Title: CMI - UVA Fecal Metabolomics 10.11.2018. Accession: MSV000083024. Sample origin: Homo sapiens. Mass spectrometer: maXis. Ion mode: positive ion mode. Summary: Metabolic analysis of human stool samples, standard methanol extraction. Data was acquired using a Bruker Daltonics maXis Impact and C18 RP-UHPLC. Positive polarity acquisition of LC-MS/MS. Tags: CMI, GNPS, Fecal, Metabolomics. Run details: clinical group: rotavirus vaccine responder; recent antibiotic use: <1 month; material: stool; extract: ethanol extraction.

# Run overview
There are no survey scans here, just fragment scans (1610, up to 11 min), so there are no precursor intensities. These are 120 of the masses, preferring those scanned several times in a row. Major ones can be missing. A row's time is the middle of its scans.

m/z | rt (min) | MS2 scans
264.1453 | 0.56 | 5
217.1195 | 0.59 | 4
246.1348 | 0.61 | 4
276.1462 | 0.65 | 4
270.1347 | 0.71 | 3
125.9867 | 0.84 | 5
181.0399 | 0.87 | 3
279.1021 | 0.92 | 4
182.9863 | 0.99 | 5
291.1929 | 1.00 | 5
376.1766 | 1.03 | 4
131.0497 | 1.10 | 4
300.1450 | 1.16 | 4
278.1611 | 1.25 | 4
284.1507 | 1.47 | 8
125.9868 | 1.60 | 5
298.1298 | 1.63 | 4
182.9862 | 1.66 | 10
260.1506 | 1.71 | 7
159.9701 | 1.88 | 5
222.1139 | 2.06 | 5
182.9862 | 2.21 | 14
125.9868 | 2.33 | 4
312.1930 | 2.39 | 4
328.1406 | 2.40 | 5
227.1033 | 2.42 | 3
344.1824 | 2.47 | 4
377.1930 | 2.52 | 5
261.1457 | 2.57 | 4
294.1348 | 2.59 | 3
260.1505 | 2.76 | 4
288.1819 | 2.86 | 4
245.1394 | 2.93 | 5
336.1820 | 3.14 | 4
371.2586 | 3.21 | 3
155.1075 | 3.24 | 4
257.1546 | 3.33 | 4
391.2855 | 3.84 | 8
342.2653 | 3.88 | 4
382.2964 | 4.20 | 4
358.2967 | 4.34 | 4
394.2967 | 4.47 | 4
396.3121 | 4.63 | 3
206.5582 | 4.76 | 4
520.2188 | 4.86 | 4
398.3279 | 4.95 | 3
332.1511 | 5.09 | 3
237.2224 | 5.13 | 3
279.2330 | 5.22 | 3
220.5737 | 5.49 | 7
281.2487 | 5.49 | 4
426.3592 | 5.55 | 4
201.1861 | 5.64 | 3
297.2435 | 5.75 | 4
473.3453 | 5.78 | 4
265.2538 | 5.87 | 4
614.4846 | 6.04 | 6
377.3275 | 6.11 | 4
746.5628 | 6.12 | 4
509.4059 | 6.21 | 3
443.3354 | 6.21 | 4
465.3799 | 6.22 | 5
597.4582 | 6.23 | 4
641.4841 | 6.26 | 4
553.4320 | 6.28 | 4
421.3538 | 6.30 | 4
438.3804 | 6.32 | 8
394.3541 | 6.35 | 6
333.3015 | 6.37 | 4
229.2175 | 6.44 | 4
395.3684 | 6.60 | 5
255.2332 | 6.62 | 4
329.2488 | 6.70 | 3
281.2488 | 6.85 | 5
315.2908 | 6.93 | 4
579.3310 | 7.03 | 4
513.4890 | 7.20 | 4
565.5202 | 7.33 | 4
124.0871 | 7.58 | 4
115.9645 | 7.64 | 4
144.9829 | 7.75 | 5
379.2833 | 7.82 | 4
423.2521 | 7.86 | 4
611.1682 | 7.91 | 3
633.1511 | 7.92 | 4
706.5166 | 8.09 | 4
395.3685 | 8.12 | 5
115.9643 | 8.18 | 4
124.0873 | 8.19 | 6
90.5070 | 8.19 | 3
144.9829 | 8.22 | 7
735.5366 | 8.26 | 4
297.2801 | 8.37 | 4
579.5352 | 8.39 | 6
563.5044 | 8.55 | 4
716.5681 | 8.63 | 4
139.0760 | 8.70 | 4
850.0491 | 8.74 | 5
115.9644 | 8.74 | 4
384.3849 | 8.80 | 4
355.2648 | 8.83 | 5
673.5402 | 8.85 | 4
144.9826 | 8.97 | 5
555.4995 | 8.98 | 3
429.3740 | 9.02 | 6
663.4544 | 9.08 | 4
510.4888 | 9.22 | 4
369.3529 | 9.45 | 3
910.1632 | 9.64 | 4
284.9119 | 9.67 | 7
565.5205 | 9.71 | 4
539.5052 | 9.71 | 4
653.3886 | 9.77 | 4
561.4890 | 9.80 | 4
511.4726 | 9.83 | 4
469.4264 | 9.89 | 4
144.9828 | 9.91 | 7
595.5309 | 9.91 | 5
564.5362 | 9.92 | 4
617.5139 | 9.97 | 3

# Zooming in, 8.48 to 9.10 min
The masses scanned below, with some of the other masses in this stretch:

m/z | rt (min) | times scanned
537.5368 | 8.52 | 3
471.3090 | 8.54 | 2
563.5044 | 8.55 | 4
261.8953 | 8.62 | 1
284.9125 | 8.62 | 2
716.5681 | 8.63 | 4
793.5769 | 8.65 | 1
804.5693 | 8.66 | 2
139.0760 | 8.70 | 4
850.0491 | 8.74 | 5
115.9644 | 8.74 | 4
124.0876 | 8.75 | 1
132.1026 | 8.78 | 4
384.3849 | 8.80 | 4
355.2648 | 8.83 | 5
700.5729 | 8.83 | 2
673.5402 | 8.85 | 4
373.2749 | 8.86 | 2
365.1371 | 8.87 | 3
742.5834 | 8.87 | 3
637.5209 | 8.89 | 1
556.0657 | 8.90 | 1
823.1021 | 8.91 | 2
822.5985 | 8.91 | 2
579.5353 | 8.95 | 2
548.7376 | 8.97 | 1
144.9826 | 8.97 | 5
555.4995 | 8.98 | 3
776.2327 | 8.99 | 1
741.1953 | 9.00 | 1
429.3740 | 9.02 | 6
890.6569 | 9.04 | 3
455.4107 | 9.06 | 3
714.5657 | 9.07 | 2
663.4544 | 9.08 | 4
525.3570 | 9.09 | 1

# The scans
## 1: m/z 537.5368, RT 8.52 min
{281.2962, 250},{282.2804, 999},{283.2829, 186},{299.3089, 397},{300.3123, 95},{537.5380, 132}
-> Likely formula C34H68N2O2 ([M+H]+, ion C34H69N2O2+). This scan alone may not settle the call.
Possible structures for C34H68N2O2 [M+H]+ (probability): N-[2-(hexadecanoylamino)ethyl]hexadecanamide, CCCCCCCCCCCCCCCC(=O)NCCNC(=O)CCCCCCCCCCCCCCC (20%); 2-hexyl-N-[2-(2-hexyldecanoylamino)ethyl]decanamide, CCCCCCCCC(CCCCCC)C(=O)NCCNC(=O)C(CCCCCC)CCCCCCCC (6%); not listed (74%)

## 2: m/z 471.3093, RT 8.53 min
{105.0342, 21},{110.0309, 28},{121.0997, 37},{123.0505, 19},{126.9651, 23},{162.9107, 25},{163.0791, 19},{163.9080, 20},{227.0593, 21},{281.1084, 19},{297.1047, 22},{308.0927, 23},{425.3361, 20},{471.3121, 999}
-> Best ion formula, uncertain: C27H44NaO5+. This ion alone may not settle the call.

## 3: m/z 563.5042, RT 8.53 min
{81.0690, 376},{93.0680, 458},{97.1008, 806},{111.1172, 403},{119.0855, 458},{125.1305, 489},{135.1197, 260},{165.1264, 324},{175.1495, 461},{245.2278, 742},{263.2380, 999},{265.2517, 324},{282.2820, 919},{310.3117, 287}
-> Best ion formula, uncertain: C36H67O4+. Much of the strong signal is not assigned to this ion.

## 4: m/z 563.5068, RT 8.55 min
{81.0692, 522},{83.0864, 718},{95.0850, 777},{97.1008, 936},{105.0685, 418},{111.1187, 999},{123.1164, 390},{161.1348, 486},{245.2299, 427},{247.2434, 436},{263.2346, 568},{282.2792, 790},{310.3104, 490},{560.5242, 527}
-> Assigned ions: 247.2434 C18H31+, 123.1164 C9H15+, 97.1008 C7H13+, 95.0850 C7H11+, 83.0864 C6H11+, 81.0692 C6H9+. Best ion formula, uncertain: C36H67O4+. Much of the strong signal is not assigned to this ion.

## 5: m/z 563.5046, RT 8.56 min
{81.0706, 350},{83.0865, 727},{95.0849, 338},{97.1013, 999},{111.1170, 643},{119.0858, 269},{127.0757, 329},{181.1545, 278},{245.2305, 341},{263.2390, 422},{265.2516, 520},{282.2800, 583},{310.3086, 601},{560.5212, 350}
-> Best ion formula, uncertain: C36H67O4+.

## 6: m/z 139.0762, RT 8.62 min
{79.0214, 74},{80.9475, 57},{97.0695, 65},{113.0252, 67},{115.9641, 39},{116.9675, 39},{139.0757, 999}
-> Likely formula C8H10O2 ([M+H]+, ion C8H11O2+).

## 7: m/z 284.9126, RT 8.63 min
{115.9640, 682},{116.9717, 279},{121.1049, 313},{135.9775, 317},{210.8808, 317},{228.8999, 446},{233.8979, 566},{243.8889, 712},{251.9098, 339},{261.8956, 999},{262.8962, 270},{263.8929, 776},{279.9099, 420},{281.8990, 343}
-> Likely inorganic or metal-containing ion.

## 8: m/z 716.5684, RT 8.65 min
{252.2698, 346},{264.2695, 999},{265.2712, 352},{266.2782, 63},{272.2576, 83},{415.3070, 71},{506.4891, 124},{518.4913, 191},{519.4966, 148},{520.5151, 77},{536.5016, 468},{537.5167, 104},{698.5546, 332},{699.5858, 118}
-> Ion formula C40H78NO9+; adduct and structure open. This scan alone may not settle the call.

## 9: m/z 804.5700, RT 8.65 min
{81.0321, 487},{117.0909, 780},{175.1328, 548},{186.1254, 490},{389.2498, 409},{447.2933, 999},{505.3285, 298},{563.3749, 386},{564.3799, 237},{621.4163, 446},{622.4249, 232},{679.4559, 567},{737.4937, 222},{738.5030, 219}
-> No confident match or formula.

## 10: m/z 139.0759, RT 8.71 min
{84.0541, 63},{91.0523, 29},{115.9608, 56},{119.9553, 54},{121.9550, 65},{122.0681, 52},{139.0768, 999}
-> Likely formula C8H10O2 ([M+H]+, ion C8H11O2+).

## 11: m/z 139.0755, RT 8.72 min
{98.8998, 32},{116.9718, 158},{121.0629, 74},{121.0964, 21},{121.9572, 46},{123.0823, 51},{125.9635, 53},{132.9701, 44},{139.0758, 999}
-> Ion formula C8H11O2+; adduct and structure open. This scan alone may not settle the call.

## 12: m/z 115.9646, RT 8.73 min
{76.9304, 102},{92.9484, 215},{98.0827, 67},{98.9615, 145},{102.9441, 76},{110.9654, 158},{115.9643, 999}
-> Likely inorganic or metal-containing ion.

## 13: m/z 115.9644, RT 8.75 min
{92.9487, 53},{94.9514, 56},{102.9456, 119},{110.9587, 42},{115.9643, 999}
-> Likely inorganic or metal-containing ion.

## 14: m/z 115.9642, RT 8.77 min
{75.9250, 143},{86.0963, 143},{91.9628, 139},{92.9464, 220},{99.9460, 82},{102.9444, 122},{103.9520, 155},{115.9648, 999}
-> Likely inorganic or metal-containing ion.

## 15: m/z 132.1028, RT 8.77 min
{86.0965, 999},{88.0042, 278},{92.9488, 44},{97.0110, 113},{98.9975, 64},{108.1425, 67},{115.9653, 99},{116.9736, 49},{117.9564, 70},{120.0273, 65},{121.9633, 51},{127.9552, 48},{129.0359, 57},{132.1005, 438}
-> Mass differences fit CH2O2 to 86.0965. Tentatively Leucine, CC(C)CC(N)C(=O)O or a related isomer (C6H13NO2, [M+H]+). Likely class: Carboxylic acids and derivatives.

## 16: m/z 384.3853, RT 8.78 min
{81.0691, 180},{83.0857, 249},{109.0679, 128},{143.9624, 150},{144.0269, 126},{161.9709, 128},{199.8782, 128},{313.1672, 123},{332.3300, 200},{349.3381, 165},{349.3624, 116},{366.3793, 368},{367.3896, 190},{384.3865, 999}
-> Best ion formula, uncertain: C24H50NO2+.

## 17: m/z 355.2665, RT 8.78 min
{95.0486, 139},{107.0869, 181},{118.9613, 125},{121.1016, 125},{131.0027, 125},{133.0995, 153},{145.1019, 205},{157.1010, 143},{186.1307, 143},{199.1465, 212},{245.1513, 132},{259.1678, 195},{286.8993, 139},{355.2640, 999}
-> Best ion formula, uncertain: C24H35O2+. This scan alone may not settle the call.

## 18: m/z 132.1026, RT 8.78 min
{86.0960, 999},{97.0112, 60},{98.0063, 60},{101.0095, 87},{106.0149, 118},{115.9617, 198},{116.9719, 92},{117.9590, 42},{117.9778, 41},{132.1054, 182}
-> Mass differences fit CH2O2 to 86.0960. Tentatively Leucine, CC(C)CC(N)C(=O)O or a related isomer (C6H13NO2, [M+H]+). Likely class: Carboxylic acids and derivatives.

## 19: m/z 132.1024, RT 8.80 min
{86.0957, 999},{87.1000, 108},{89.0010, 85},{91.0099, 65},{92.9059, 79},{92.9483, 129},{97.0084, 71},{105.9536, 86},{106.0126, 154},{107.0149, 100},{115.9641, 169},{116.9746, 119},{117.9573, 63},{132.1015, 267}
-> Mass differences fit CH2O2 to 86.0957. Ion formula C6H14NO2+; adduct and structure open. This scan alone may not settle the call.

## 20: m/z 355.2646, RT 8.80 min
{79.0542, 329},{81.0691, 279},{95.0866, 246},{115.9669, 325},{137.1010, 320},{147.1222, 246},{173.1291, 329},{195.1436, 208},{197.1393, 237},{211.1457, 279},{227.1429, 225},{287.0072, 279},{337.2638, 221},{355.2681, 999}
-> Small ions: 95.0866 C7H11+, 79.0542 C6H7+.

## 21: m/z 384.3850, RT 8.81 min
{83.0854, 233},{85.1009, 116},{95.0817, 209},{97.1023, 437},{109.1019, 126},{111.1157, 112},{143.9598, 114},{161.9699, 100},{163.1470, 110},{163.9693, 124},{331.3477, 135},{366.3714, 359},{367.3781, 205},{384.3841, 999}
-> Fragment formulas: 109.1019 C8H13+, 97.1023 C7H13+, 85.1009 C6H13+, 83.0854 C6H11+. Ion formula C24H50NO2+; adduct and structure open.

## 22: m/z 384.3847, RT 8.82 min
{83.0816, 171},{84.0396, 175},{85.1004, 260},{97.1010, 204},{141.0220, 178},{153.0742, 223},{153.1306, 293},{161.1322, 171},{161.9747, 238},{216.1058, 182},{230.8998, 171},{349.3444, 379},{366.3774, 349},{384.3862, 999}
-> Best ion formula, uncertain: C24H50NO2+. Much of the strong signal is not assigned to this ion.

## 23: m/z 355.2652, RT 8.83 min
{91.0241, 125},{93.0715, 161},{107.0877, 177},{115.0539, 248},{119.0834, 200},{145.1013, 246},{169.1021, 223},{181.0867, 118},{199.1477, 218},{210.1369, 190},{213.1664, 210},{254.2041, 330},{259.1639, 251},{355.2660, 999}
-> Best ion formula, uncertain: C24H35O2+.

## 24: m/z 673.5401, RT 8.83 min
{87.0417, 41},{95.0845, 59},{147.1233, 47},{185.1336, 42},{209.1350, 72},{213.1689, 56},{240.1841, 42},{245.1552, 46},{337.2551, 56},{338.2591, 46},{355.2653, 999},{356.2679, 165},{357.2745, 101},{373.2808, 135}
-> Tentatively CCCCCCCCC=CCCCCCCCC(=O)OC1CCC2(C)C(C1)CC(O)C1C2CC(O)C2(C)C(C(C)CCC(=O)O)CCC12 or a related isomer (C42H72O6, [M+H]+). Likely class: Steroids and steroid derivatives. This scan alone may not settle the call.
Possible structures for C42H72O6 [M+H]+ (probability): CCCCCCCCC=CCCCCCCCC(=O)OC1CCC2(C)C(C1)CC(O)C1C2CC(O)C2(C)C(C(C)CCC(=O)O)CCC12 (19%); not listed (81%)

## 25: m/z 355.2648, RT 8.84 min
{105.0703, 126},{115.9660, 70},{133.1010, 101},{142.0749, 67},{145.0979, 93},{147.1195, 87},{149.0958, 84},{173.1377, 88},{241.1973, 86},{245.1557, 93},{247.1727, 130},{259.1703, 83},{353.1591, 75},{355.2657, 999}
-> Best ion formula, uncertain: C24H35O2+. Possibly formed in the source.

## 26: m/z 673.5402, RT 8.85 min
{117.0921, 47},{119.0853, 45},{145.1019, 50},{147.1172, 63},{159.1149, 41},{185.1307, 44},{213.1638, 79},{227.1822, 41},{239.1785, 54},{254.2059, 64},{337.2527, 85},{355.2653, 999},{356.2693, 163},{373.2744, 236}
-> Fragments: 373.2744 C24H37O3+, 355.2653 C24H35O2+, 337.2527 C24H33O+. [M+H]+ of C42H72O6; probably CCCCCCCCC=CCCCCCCCC(=O)OC1CCC2(C)C(C1)CC(O)C1C2CC(O)C2(C)C(C(C)CCC(=O)O)CCC12 or a near isomer.
Possible structures for C42H72O6 [M+H]+ (probability): CCCCCCCCC=CCCCCCCCC(=O)OC1CCC2(C)C(C1)CC(O)C1C2CC(O)C2(C)C(C(C)CCC(=O)O)CCC12 (11%); not listed (89%)

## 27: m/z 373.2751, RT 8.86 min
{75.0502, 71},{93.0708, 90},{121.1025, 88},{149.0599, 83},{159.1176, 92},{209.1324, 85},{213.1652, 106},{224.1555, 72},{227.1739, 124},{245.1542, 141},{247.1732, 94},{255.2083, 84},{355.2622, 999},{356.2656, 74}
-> Ion formula C24H37O3+; adduct and structure open. Possibly formed in the source.

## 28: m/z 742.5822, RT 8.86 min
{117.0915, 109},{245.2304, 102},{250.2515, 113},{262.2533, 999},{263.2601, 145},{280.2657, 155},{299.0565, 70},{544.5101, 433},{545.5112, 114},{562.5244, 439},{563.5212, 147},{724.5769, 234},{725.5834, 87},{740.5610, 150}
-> Assigned ions: 724.5769 C42H78NO8+, 563.5212 C40H67O+, 544.5101 C36H66NO2+, 280.2657 C18H34NO+, 262.2533 C18H32N+, 117.0915 C6H13O2+. Likely formula C42H79NO9 ([M+H]+, ion C42H80NO9+). Likely class: Sphingolipids.

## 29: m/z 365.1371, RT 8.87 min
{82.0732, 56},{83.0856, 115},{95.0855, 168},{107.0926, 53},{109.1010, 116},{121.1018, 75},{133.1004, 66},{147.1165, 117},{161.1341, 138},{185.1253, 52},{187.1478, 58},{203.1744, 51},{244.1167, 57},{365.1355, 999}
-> Assigned ions: 147.1165 C11H15+, 95.0855 C7H11+. Best ion formula, uncertain: C20H22NaO5+.

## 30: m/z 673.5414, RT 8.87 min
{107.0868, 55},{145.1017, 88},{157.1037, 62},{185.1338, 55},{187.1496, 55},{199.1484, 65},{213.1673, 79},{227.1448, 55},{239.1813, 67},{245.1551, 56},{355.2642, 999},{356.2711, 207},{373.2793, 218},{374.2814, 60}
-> [M+H]+ of C42H72O6; probably CCCCCCCCC=CCCCCCCCC(=O)OC1CCC2(C)C(C1)CC(O)C1C2CC(O)C2(C)C(C(C)CCC(=O)O)CCC12 or a near isomer. Likely class: Steroids and steroid derivatives.
Possible structures for C42H72O6 [M+H]+ (probability): CCCCCCCCC=CCCCCCCCC(=O)OC1CCC2(C)C(C1)CC(O)C1C2CC(O)C2(C)C(C(C)CCC(=O)O)CCC12 (11%); not listed (89%)

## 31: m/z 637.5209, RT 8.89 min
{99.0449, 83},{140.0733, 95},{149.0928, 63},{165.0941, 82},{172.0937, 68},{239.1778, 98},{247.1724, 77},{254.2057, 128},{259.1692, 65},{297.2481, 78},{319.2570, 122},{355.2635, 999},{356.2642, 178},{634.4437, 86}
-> Assigned ions: 355.2635 C24H35O2+, 259.1692 C17H23O2+, 99.0449 C5H7O2+. Ion formula C42H69O4+; adduct and structure open.

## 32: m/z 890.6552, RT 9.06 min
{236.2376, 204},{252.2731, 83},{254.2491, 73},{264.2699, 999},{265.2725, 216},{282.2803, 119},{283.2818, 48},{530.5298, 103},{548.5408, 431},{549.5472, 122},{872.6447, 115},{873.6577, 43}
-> Fragment formulas: 548.5408 C36H70NO2+, 530.5298 C36H68NO+, 282.2803 C18H36NO+, 264.2699 C18H34N+, 254.2491 C16H32NO+, 236.2376 C16H30N+. Likely formula C48H91NO13 ([M+H]+, ion C48H92NO13+).

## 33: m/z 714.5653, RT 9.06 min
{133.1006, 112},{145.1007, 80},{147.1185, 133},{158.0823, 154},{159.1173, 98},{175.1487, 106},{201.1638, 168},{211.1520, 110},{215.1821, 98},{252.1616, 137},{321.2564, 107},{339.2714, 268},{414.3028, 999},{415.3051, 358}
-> Likely formula C44H75NO6 ([M+H]+, ion C44H76NO6+). Likely class: Steroids and steroid derivatives.
Possible structures for C44H75NO6 [M+H]+ (probability): CCCCCCCCC=CCCCCCCCC(=O)OC1CCC2(C)C(CCC3C2CC(O)C2(C)C(C(C)CCC(=O)NCC(=O)O)CCC32)C1 (in silico) (10%); CCCCCCCCC=CCCCCCCCC(=O)OC1CC2C(CCC3CC(O)CCC32C)C2CCC(C(C)CCC(=O)NCC(=O)O)C12C (in silico) (3%); not listed (87%)

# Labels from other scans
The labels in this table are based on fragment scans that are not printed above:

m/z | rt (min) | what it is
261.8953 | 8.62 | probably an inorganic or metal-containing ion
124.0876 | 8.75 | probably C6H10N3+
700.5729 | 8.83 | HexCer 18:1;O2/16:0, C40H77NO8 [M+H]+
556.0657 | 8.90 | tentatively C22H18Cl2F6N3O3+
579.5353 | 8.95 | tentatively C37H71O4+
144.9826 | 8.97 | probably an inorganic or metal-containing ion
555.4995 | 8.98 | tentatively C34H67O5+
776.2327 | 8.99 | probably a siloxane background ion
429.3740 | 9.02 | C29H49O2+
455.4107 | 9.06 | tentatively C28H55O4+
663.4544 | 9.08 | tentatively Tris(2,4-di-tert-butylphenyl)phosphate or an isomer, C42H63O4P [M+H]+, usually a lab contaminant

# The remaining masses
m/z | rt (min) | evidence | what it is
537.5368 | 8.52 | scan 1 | probably C34H68N2O2 [M+H]+
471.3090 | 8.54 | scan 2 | tentatively C27H44NaO5+
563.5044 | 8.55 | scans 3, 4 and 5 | tentatively C36H67O4+ (the spectrum may be mixed)
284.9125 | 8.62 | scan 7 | probably an inorganic or metal-containing ion
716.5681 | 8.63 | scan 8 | probably C40H78NO9+
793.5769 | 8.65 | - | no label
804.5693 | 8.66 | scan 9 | no label
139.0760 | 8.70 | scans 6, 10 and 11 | probably C8H10O2 [M+H]+
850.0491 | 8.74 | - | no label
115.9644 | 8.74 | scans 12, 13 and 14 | probably an inorganic or metal-containing ion
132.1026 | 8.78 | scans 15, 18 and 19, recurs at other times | tentatively Leucine or an isomer, C6H13NO2 [M+H]+ (perhaps background, or a peak's tail)
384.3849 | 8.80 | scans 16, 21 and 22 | tentatively C24H50NO2+
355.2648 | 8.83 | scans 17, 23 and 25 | tentatively C24H35O2+
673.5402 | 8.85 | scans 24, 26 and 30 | likely CCCCCCCCC=CCCCCCCCC(=O)OC1CCC2(C)C(C1)CC(O)C1C2CC(O)C2(C)C(C(C)CCC(=O)O)CCC12 or an isomer, C42H72O6 [M+H]+
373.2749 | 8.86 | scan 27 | probably C24H37O3+
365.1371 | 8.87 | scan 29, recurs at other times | tentatively C20H22NaO5+ (perhaps background, or a peak's tail)
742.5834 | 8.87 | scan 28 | probably C42H79NO9 [M+H]+
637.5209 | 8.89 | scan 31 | C42H69O4+
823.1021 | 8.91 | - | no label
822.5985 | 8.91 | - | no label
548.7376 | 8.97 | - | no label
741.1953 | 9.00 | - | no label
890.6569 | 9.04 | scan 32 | probably C48H91NO13 [M+H]+
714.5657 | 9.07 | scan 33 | probably C44H75NO6 [M+H]+
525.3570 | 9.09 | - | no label